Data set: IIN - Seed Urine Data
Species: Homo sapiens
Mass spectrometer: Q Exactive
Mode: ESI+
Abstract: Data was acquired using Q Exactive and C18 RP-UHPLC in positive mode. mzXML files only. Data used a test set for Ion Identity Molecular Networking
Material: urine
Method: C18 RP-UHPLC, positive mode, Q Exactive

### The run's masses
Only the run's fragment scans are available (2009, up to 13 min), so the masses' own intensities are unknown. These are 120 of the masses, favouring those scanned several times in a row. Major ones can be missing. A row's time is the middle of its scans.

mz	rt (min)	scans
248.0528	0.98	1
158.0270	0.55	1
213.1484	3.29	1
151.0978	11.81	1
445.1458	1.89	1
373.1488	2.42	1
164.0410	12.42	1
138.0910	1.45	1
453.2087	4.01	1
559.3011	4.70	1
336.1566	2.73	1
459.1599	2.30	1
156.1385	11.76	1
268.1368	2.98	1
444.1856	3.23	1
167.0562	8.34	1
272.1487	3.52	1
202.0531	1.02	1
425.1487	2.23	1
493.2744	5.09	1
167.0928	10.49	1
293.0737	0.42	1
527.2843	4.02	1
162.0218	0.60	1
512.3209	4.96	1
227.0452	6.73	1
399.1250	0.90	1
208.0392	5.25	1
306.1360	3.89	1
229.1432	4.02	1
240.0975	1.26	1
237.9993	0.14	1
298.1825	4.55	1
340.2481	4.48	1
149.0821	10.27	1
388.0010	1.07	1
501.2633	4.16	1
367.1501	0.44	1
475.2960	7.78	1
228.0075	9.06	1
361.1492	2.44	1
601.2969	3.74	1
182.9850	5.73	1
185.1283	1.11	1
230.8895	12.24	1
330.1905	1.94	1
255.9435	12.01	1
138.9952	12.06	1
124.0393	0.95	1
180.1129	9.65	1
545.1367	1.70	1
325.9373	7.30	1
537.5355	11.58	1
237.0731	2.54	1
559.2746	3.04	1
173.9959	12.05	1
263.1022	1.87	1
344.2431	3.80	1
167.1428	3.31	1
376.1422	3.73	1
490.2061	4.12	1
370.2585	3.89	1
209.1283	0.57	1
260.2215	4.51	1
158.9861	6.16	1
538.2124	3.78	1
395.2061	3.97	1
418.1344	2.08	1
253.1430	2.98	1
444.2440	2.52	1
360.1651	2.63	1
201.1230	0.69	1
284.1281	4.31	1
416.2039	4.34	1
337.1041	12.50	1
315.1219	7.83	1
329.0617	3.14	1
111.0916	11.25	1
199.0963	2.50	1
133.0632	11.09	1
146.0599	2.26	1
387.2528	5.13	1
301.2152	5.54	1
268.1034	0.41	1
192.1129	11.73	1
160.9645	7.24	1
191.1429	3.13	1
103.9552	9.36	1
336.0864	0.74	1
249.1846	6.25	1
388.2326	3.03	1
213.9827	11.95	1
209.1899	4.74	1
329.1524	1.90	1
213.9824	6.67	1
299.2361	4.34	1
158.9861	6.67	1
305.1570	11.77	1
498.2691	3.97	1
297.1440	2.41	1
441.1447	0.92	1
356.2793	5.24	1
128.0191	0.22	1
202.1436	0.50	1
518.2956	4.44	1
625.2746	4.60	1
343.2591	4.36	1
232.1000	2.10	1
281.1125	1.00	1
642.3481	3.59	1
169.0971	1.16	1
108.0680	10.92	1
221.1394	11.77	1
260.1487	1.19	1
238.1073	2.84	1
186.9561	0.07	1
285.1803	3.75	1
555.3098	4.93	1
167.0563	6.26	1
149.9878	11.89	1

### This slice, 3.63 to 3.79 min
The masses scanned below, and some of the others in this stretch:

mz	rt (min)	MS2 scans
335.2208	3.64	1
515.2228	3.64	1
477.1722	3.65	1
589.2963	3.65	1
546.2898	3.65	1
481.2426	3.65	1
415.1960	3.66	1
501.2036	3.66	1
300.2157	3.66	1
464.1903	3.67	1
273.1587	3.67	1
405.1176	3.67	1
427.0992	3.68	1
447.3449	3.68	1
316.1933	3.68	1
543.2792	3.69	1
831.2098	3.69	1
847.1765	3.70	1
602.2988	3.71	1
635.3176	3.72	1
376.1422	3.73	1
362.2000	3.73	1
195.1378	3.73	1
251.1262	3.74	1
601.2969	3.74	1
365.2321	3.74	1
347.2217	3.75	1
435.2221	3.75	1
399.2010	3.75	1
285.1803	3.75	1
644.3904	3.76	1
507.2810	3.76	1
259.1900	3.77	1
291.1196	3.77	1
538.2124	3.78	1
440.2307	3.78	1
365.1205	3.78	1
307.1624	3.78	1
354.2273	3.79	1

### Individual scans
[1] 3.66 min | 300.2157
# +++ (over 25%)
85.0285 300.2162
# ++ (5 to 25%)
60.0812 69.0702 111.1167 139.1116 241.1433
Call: Fragments are those of a acylcarnitine. Mass fits CAR 9:1, C16H29NO4, as [M+H]+.
Fragment ions:
- 60.0812: C3H10N+
- 69.0702: C5H9+
- 85.0285: C4H5O2+
- 111.1167: C8H15+
- 139.1116: C9H15O+
- 241.1433: C13H21O4+ (C3H9N lost)
- 300.2162: precursor

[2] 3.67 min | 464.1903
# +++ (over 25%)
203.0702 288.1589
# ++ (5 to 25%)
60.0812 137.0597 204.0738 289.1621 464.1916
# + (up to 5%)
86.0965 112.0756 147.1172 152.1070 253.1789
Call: Likely formula C23H29NO9 ([M+H]+, ion C23H30NO9+). Likely class: Organooxygen compounds.
Fragment ions:
- 60.0812: C3H10N+
- 86.0965: C5H12N+
- 112.0756: C6H10NO+
- 137.0597: C8H9O2+
- 152.1070: C9H14NO+
- 203.0702: C12H11O3+
- 253.1789: C15H25O3+
- 288.1589: C17H22NO3+
- 464.1916: precursor
Possible structures for C23H29NO9 [M+H]+ (probability):
- 21% COc1cc(C=CC=CC(=O)N2CCCCC2)ccc1OC1OC(C(=O)O)C(O)C(O)C1O (in silico)
- 3% COc1ccc(C=CC=CC(=O)N2CCCCC2)cc1OC1OC(C(=O)O)C(O)C(O)C1O (in silico)
- 76% something else

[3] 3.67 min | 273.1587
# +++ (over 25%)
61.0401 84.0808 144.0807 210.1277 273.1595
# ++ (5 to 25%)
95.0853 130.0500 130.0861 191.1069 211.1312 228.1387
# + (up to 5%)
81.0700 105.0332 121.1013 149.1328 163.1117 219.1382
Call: Likely formula C16H20N2O2 ([M+H]+, ion C16H21N2O2+). Likely class: Carboxylic acids and derivatives.
Fragment ions:
- 81.0700: C6H9+
- 84.0808: C5H10N+
- 95.0853: C7H11+
- 105.0332: C7H5O+
- 121.1013: C9H13+
- 130.0861: C6H12NO2+
- 144.0807: C10H10N+
- 149.1328: C11H17+
- 163.1117: C11H15O+
- 191.1069: C12H15O2+ (C4H6N2 lost)
- 210.1277: C15H16N+ (CH5NO2 lost)
- 219.1382: C14H19O2+ (C2H2N2 lost)
- 228.1387: C15H18NO+ (CH3NO lost)
- 273.1595: precursor

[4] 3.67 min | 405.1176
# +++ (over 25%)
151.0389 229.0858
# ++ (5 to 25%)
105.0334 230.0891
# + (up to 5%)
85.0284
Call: Likely formula C20H20O9 ([M+H]+, ion C20H21O9+).
Fragment ions:
- 85.0284: C4H5O2+
- 105.0334: C7H5O+
- 151.0389: C8H7O3+
- 229.0858: C14H13O3+
Possible structures for C20H20O9 [M+H]+ (probability):
- 20% COc1ccc(C(=O)c2ccccc2)c(OC2OC(C(=O)O)C(O)C(O)C2O)c1 (in silico)
- 80% something else

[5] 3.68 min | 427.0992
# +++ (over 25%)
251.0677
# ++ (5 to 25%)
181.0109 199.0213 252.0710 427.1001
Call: Appears at about the same time as scan 4, and the two masses fit one molecule, C20H20O9, as [M+H]+ there and [M+Na]+ here. Tentatively Resveratrol-3-O-glucuronide, O=C(O)C1OC(Oc2cc(O)cc(C=Cc3ccc(O)cc3)c2)C(O)C(O)C1O or a related isomer (C20H20O9, [M+Na]+).
Fragment ions:
- 181.0109: C6H6NaO5+
- 199.0213: C6H8NaO6+
- 251.0677: C14H12NaO3+
- 427.1001: precursor

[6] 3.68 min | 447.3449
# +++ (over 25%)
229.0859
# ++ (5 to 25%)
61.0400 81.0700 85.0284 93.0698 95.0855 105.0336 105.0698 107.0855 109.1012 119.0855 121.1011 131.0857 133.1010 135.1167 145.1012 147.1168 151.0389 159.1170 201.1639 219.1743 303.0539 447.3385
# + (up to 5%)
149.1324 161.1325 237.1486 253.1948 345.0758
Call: Small ions: 159.1170 C12H15+, 147.1168 C11H15+, 145.1012 C11H13+, 135.1167 C10H15+, 133.1010 C10H13+, 131.0857 C10H11+, 121.1011 C9H13+, 119.0855 C9H11+, 109.1012 C8H13+, 107.0855 C8H11+, 105.0698 C8H9+, 95.0855 C7H11+, 93.0698 C7H9+, 85.0284 C4H5O2+, 81.0700 C6H9+. Candidate ion formulas, none certain: C28H47O4+, score 0.48. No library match.

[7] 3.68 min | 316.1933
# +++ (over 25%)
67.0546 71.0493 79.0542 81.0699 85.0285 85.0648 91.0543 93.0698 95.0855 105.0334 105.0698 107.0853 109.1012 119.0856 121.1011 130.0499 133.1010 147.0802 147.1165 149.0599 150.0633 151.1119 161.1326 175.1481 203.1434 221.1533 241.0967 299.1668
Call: Best ion formula, uncertain: C16H30NO3S+.
Fragment ions:
- 67.0546: C5H7+
- 71.0493: C4H7O+
- 79.0542: C6H7+
- 81.0699: C6H9+
- 85.0285: C4H5O2+
- 85.0648: C5H9O+
- 91.0543: C7H7+
- 93.0698: C7H9+
- 95.0855: C7H11+
- 105.0334: C7H5O+
- 105.0698: C8H9+
- 107.0853: C8H11+
- 109.1012: C8H13+
- 119.0856: C9H11+
- 121.1011: C9H13+
- 133.1010: C10H13+
- 147.0802: C10H11O+
- 147.1165: C11H15+
- 149.0599: C9H9O2+
- 151.1119: C10H15O+
- 161.1326: C12H17+
- 175.1481: C13H19+
- 203.1434: C14H19O+
- 221.1533: C14H21O2+
- 299.1668: C16H27O3S+ (NH3 lost)

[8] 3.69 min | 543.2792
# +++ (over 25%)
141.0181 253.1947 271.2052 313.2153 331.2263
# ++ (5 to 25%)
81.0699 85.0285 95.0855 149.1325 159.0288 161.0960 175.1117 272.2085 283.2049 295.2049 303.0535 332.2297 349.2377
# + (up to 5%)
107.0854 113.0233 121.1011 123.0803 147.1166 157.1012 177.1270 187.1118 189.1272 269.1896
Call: Likely formula C27H42O11 ([M+H]+, ion C27H43O11+). Likely class: Steroids and steroid derivatives.
Fragment ions:
- 81.0699: C6H9+
- 85.0285: C4H5O2+
- 95.0855: C7H11+
- 107.0854: C8H11+
- 113.0233: C5H5O3+
- 121.1011: C9H13+
- 141.0181: C6H5O4+
- 147.1166: C11H15+
- 149.1325: C11H17+
- 159.0288: C6H7O5+
- 161.0960: C11H13O+
- 175.1117: C12H15O+
- 177.1270: C12H17O+
- 189.1272: C13H17O+
- 253.1947: C19H25+
- 269.1896: C19H25O+
- 271.2052: C19H27O+
- 283.2049: C20H27O+
- 295.2049: C21H27O+
- 313.2153: C21H29O2+
- 331.2263: C21H31O3+
- 349.2377: C21H33O4+
Possible structures for C27H42O11 [M+H]+ (probability):
- 16% CC12CCC(OC3OC(C(=O)O)C(O)C(O)C3O)CC1CCC1C2C(=O)CC2(C)C1CCC2(O)C(O)CO
- 7% Cortolone-3-glucuronide, CC12CC(OC3OC(C(=O)O)C(O)C(O)C3O)CCC1CCC1C2C(=O)CC2(C)C1CCC2(O)C(O)CO
- 4% CC12CCC(O)CC1CCC1C2C(O)CC2(C)C1CCC2(O)C(=O)COC1OC(C(=O)O)C(O)C(O)C1O
- 73% something else

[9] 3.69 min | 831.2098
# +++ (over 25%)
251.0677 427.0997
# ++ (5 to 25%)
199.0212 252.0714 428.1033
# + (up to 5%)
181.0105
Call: Comes out with scan 5, and together they fit one molecule, C20H20O9, as [M+Na]+ there and [2M+Na]+ here. That would make the ion C40H40NaO18+.
Fragment ions:
- 199.0212: C6H8NaO6+
- 251.0677: C14H12NaO3+
- 427.0997: C20H20NaO9+

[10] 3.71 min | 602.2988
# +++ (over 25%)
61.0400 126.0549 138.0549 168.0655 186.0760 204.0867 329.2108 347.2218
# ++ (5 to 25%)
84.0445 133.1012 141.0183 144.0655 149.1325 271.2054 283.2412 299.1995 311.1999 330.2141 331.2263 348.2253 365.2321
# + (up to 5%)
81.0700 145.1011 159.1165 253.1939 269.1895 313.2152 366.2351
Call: Small ions: 168.0655 C8H10NO3+, 149.1325 C11H17+, 144.0655 C6H10NO3+, 141.0183 C6H5O4+, 138.0549 C7H8NO2+, 133.1012 C10H13+, 126.0549 C6H8NO2+, 84.0445 C4H6NO+. Formula: undetermined. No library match.

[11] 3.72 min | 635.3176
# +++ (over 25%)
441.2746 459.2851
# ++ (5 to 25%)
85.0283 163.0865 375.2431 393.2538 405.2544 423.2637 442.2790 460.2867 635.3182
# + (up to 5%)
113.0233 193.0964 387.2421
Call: Losses from the precursor: C6H8O6 to 459.2851. Small ions: 85.0283 C4H5O2+. Formula: undetermined. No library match.

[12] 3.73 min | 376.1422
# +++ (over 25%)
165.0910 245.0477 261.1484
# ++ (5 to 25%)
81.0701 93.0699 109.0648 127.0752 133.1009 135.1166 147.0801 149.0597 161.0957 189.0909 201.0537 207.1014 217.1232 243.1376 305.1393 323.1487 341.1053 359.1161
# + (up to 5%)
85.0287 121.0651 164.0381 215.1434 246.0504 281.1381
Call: [M+NH4]+ of C16H22O7S; best candidate, uncertain: Cc1c(C)c2c(c(C)c1OS(=O)(=O)O)CCC(C)(CCC(=O)O)O2.
Fragment ions:
- 81.0701: C6H9+
- 93.0699: C7H9+
- 109.0648: C7H9O+
- 127.0752: C7H11O2+
- 133.1009: C10H13+
- 135.1166: C10H15+
- 147.0801: C10H11O+
- 149.0597: C9H9O2+
- 161.0957: C11H13O+
- 165.0910: C10H13O2+
- 189.0909: C12H13O2+
- 201.0537: C12H9O3+
- 207.1014: C12H15O3+
- 217.1232: C14H17O2+
- 245.0477: C10H13O5S+
- 341.1053: C16H21O6S+ (H2O + NH3 lost)
- 359.1161: C16H23O7S+ (NH3 lost)
Possible structures for C16H22O7S [M+NH4]+ (probability):
- 51% Cc1c(C)c2c(c(C)c1OS(=O)(=O)O)CCC(C)(CCC(=O)O)O2
- 14% Cc1c(C)c(OS(=O)(=O)O)c(C)c(CCC2(C)CCC(=O)O2)c1O
- 35% something else

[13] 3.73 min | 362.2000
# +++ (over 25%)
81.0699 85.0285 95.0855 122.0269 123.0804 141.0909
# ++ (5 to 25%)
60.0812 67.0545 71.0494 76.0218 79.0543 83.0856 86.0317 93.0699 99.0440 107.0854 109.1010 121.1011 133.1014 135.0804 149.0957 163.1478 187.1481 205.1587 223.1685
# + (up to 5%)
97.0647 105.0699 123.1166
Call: Best ion formula, uncertain: C17H32NO5S+.
Fragment ions:
- 60.0812: C3H10N+
- 67.0545: C5H7+
- 71.0494: C4H7O+
- 76.0218: C2H6NS+
- 79.0543: C6H7+
- 81.0699: C6H9+
- 83.0856: C6H11+
- 85.0285: C4H5O2+
- 93.0699: C7H9+
- 95.0855: C7H11+
- 97.0647: C6H9O+
- 99.0440: C5H7O2+
- 105.0699: C8H9+
- 107.0854: C8H11+
- 109.1010: C8H13+
- 121.1011: C9H13+
- 122.0269: C3H8NO2S+
- 123.0804: C8H11O+
- 123.1166: C9H15+
- 133.1014: C10H13+
- 135.0804: C9H11O+
- 141.0909: C8H13O2+
- 149.0957: C10H13O+
- 163.1478: C12H19+
- 187.1481: C14H19+
- 205.1587: C14H21O+
- 223.1685: C14H23O2+

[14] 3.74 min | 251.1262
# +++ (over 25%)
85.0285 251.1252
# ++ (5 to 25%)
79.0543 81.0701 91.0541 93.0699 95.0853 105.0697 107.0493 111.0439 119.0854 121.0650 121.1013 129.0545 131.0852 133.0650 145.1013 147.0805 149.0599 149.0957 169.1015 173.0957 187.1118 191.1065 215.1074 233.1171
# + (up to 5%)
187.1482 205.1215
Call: Losses from the precursor: C2H4O2 to 191.1065, C6H10O4 to 105.0697. Small ions: 145.1013 C11H13+, 131.0852 C10H11+, 129.0545 C6H9O3+, 121.1013 C9H13+, 121.0650 C8H9O+, 119.0854 C9H11+, 111.0439 C6H7O2+, 107.0493 C7H7O+, 105.0697 C8H9+, 95.0853 C7H11+, 93.0699 C7H9+, 91.0541 C7H7+, 85.0285 C4H5O2+, 81.0701 C6H9+, 79.0543 C6H7+. Formula: undetermined. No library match.

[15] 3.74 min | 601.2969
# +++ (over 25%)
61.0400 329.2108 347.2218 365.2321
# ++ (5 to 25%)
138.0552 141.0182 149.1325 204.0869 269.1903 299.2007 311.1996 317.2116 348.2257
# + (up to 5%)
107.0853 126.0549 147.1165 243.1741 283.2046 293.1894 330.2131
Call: Small ions: 149.1325 C11H17+, 138.0552 C7H8NO2+. Candidate ion formulas, none certain: C28H45N2O12+, score 0.21. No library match.

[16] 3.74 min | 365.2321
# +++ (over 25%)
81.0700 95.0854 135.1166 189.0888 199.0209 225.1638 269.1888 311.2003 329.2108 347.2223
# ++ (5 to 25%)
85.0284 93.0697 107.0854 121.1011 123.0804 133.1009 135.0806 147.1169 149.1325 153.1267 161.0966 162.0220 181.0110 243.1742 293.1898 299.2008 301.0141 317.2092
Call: Tentatively Tetrahydrocortisone, CC12CCC(O)CC1CCC1C2C(=O)CC2(C)C1CCC2(O)C(=O)CO or a related isomer (C21H32O5, [M+H]+). Likely class: Steroids and steroid derivatives.
Fragment ions:
- 81.0700: C6H9+
- 85.0284: C4H5O2+
- 93.0697: C7H9+
- 95.0854: C7H11+
- 107.0854: C8H11+
- 121.1011: C9H13+
- 123.0804: C8H11O+
- 133.1009: C10H13+
- 135.0806: C9H11O+
- 135.1166: C10H15+
- 147.1169: C11H15+
- 149.1325: C11H17+
- 153.1267: C10H17O+
- 161.0966: C11H13O+
- 243.1742: C17H23O+
- 269.1888: C19H25O+
- 293.1898: C21H25O+
- 299.2008: C20H27O2+
- 311.2003: C21H27O2+ (3 H2O lost)
- 329.2108: C21H29O3+ (2 H2O lost)
- 347.2223: C21H31O4+ (H2O lost)
Possible structures for C21H32O5 [M+H]+ (probability):
- 41% Tetrahydrocortisone, CC12CCC(O)CC1CCC1C2C(=O)CC2(C)C1CCC2(O)C(=O)CO
- 9% 18-Hydroxy-11-dehydrotetrahydrocorticosterone, CC12CCC(O)CC1CCC1C2C(=O)CC2(CO)C(C(=O)CO)CCC12
- 4% CC12C=CC(=O)CC1CCC1C2CCC2(C)C1C(O)CC2(O)C(O)CO
- 4% CC12C(=CC(=O)CC1O)CCC1C2CCC2(C)C1CCC2(O)C(O)CO
- 42% something else

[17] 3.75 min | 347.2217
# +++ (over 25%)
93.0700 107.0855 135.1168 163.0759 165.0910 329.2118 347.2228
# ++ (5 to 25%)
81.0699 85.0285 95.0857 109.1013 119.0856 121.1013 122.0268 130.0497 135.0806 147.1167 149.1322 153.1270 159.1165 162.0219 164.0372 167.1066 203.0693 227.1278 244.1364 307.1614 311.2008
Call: Appears at about the same time as scan 16, and the two masses fit one molecule, C21H32O5, as [M+H]+ there and [M+H-H2O]+ here. So this ion is probably C21H31O4+.
Fragment ions:
- 81.0699: C6H9+
- 85.0285: C4H5O2+
- 93.0700: C7H9+
- 95.0857: C7H11+
- 107.0855: C8H11+
- 109.1013: C8H13+
- 119.0856: C9H11+
- 121.1013: C9H13+
- 135.0806: C9H11O+
- 135.1168: C10H15+
- 147.1167: C11H15+
- 149.1322: C11H17+
- 153.1270: C10H17O+
- 159.1165: C12H15+
- 163.0759: C10H11O2+
- 165.0910: C10H13O2+
- 167.1066: C10H15O2+
- 203.0693: C12H11O3+
- 227.1278: C12H19O4+
- 311.2008: C21H27O2+ (2 H2O lost)
- 329.2118: C21H29O3+ (H2O lost)
- 347.2228: precursor

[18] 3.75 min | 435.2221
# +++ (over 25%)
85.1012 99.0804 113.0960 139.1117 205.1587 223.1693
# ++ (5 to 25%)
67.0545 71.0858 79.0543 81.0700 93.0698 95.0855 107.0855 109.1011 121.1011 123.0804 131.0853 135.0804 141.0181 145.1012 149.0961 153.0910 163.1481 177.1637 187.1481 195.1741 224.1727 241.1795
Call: Likely formula C20H34O10 ([M+H]+, ion C20H35O10+). Likely class: Fatty Acyls.
Fragment ions:
- 67.0545: C5H7+
- 71.0858: C5H11+
- 79.0543: C6H7+
- 81.0700: C6H9+
- 85.1012: C6H13+
- 93.0698: C7H9+
- 95.0855: C7H11+
- 99.0804: C6H11O+
- 107.0855: C8H11+
- 109.1011: C8H13+
- 113.0960: C7H13O+
- 121.1011: C9H13+
- 123.0804: C8H11O+
- 131.0853: C10H11+
- 135.0804: C9H11O+
- 139.1117: C9H15O+
- 141.0181: C6H5O4+
- 145.1012: C11H13+
- 149.0961: C10H13O+
- 153.0910: C9H13O2+
- 163.1481: C12H19+
- 177.1637: C13H21+
- 187.1481: C14H19+
- 195.1741: C13H23O+
- 205.1587: C14H21O+
- 223.1693: C14H23O2+
- 241.1795: C14H25O3+

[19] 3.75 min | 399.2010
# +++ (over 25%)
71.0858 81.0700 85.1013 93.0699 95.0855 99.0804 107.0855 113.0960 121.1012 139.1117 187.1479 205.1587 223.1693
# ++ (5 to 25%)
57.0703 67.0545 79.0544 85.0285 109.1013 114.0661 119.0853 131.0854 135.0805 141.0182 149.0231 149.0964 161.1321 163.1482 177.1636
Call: Elutes with scan 18, and together they fit one molecule, C20H34O10, as [M+H]+ there and [M+H-2H2O]+ here. That would make the ion C20H31O8+.
Fragment ions:
- 57.0703: C4H9+
- 67.0545: C5H7+
- 71.0858: C5H11+
- 79.0544: C6H7+
- 81.0700: C6H9+
- 85.0285: C4H5O2+
- 85.1013: C6H13+
- 93.0699: C7H9+
- 95.0855: C7H11+
- 99.0804: C6H11O+
- 107.0855: C8H11+
- 109.1013: C8H13+
- 113.0960: C7H13O+
- 119.0853: C9H11+
- 121.1012: C9H13+
- 131.0854: C10H11+
- 135.0805: C9H11O+
- 139.1117: C9H15O+
- 141.0182: C6H5O4+
- 149.0231: C8H5O3+
- 149.0964: C10H13O+
- 161.1321: C12H17+
- 163.1482: C12H19+
- 177.1636: C13H21+
- 187.1479: C14H19+
- 205.1587: C14H21O+
- 223.1693: C14H23O2+

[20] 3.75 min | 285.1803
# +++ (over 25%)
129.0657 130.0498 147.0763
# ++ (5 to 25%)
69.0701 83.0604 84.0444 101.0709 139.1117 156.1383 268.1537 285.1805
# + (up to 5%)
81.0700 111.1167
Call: Composition C14H25N2O4+; not identified further. Likely class: Carboxylic acids and derivatives.
Fragment ions:
- 69.0701: C5H9+
- 83.0604: C4H7N2+
- 84.0444: C4H6NO+
- 101.0709: C4H9N2O+
- 111.1167: C8H15+
- 129.0657: C5H9N2O2+
- 130.0498: C5H8NO3+
- 139.1117: C9H15O+
- 147.0763: C5H11N2O3+
- 156.1383: C9H18NO+
- 268.1537: C14H22NO4+ (NH3 lost)
- 285.1805: precursor

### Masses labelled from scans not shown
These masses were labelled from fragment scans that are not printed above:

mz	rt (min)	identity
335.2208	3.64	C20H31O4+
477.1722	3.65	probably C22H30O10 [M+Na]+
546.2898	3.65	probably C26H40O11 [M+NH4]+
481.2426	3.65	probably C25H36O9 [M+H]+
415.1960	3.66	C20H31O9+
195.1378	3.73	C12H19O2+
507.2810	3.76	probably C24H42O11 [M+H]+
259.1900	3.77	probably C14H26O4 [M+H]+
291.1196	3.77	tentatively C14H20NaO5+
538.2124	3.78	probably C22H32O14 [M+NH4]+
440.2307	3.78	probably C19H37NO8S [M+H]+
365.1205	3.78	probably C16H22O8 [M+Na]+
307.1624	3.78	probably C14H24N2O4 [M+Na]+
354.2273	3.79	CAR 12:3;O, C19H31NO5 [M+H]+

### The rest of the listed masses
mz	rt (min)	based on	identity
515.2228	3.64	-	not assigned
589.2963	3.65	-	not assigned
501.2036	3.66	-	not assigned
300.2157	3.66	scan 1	CAR 9:1, C16H29NO4 [M+H]+
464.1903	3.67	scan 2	probably C23H29NO9 [M+H]+
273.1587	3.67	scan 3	probably C16H20N2O2 [M+H]+
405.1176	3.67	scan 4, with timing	probably [M+H]+ of the molecule that gives 427.0992 (tentatively Resveratrol-3-O-glucuronide or an isomer)
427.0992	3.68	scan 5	tentatively Resveratrol-3-O-glucuronide or an isomer, C20H20O9 [M+Na]+
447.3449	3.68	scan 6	not assigned
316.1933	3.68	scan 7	tentatively C16H30NO3S+
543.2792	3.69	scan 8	probably C27H42O11 [M+H]+
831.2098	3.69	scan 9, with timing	probably [2M+Na]+ of the molecule that gives 427.0992 (tentatively Resveratrol-3-O-glucuronide or an isomer)
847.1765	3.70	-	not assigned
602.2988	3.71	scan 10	not assigned
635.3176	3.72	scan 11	not assigned
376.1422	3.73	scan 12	tentatively Cc1c(C)c2c(c(C)c1OS(=O)(=O)O)CCC(C)(CCC(=O)O)O2, C16H22O7S [M+NH4]+
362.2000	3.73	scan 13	tentatively C17H32NO5S+
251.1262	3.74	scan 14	not assigned
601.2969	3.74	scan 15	not assigned
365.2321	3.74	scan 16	tentatively Tetrahydrocortisone or an isomer, C21H32O5 [M+H]+
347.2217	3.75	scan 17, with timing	probably [M+H-H2O]+ of the molecule that gives 365.2321 (tentatively Tetrahydrocortisone or an isomer)
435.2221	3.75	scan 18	probably C20H34O10 [M+H]+
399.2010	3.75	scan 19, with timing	probably [M+H-2H2O]+ of the molecule that gives 435.2221 (C20H34O10)
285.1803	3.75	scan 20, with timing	probably [M+H]+ of the molecule that gives 307.1624 (C14H24N2O4)
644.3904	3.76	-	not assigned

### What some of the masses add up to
- At 3.68 min, 3 masses probably come from one molecule, tentatively Resveratrol-3-O-glucuronide or an isomer (C20H20O9): 427.0992 [M+Na]+, 405.1176 [M+H]+ and 831.2098 [2M+Na]+.
- At 3.74 min, 2 masses probably come from one molecule, tentatively Tetrahydrocortisone or an isomer (C21H32O5): 365.2321 [M+H]+ and 347.2217 [M+H-H2O]+.
- At 3.75 min, 2 masses probably come from one molecule, C20H34O10: 435.2221 [M+H]+ and 399.2010 [M+H-2H2O]+.
- At 3.78 min, 2 masses probably come from one molecule, C14H24N2O4: 307.1624 [M+Na]+ and 285.1803 [M+H]+.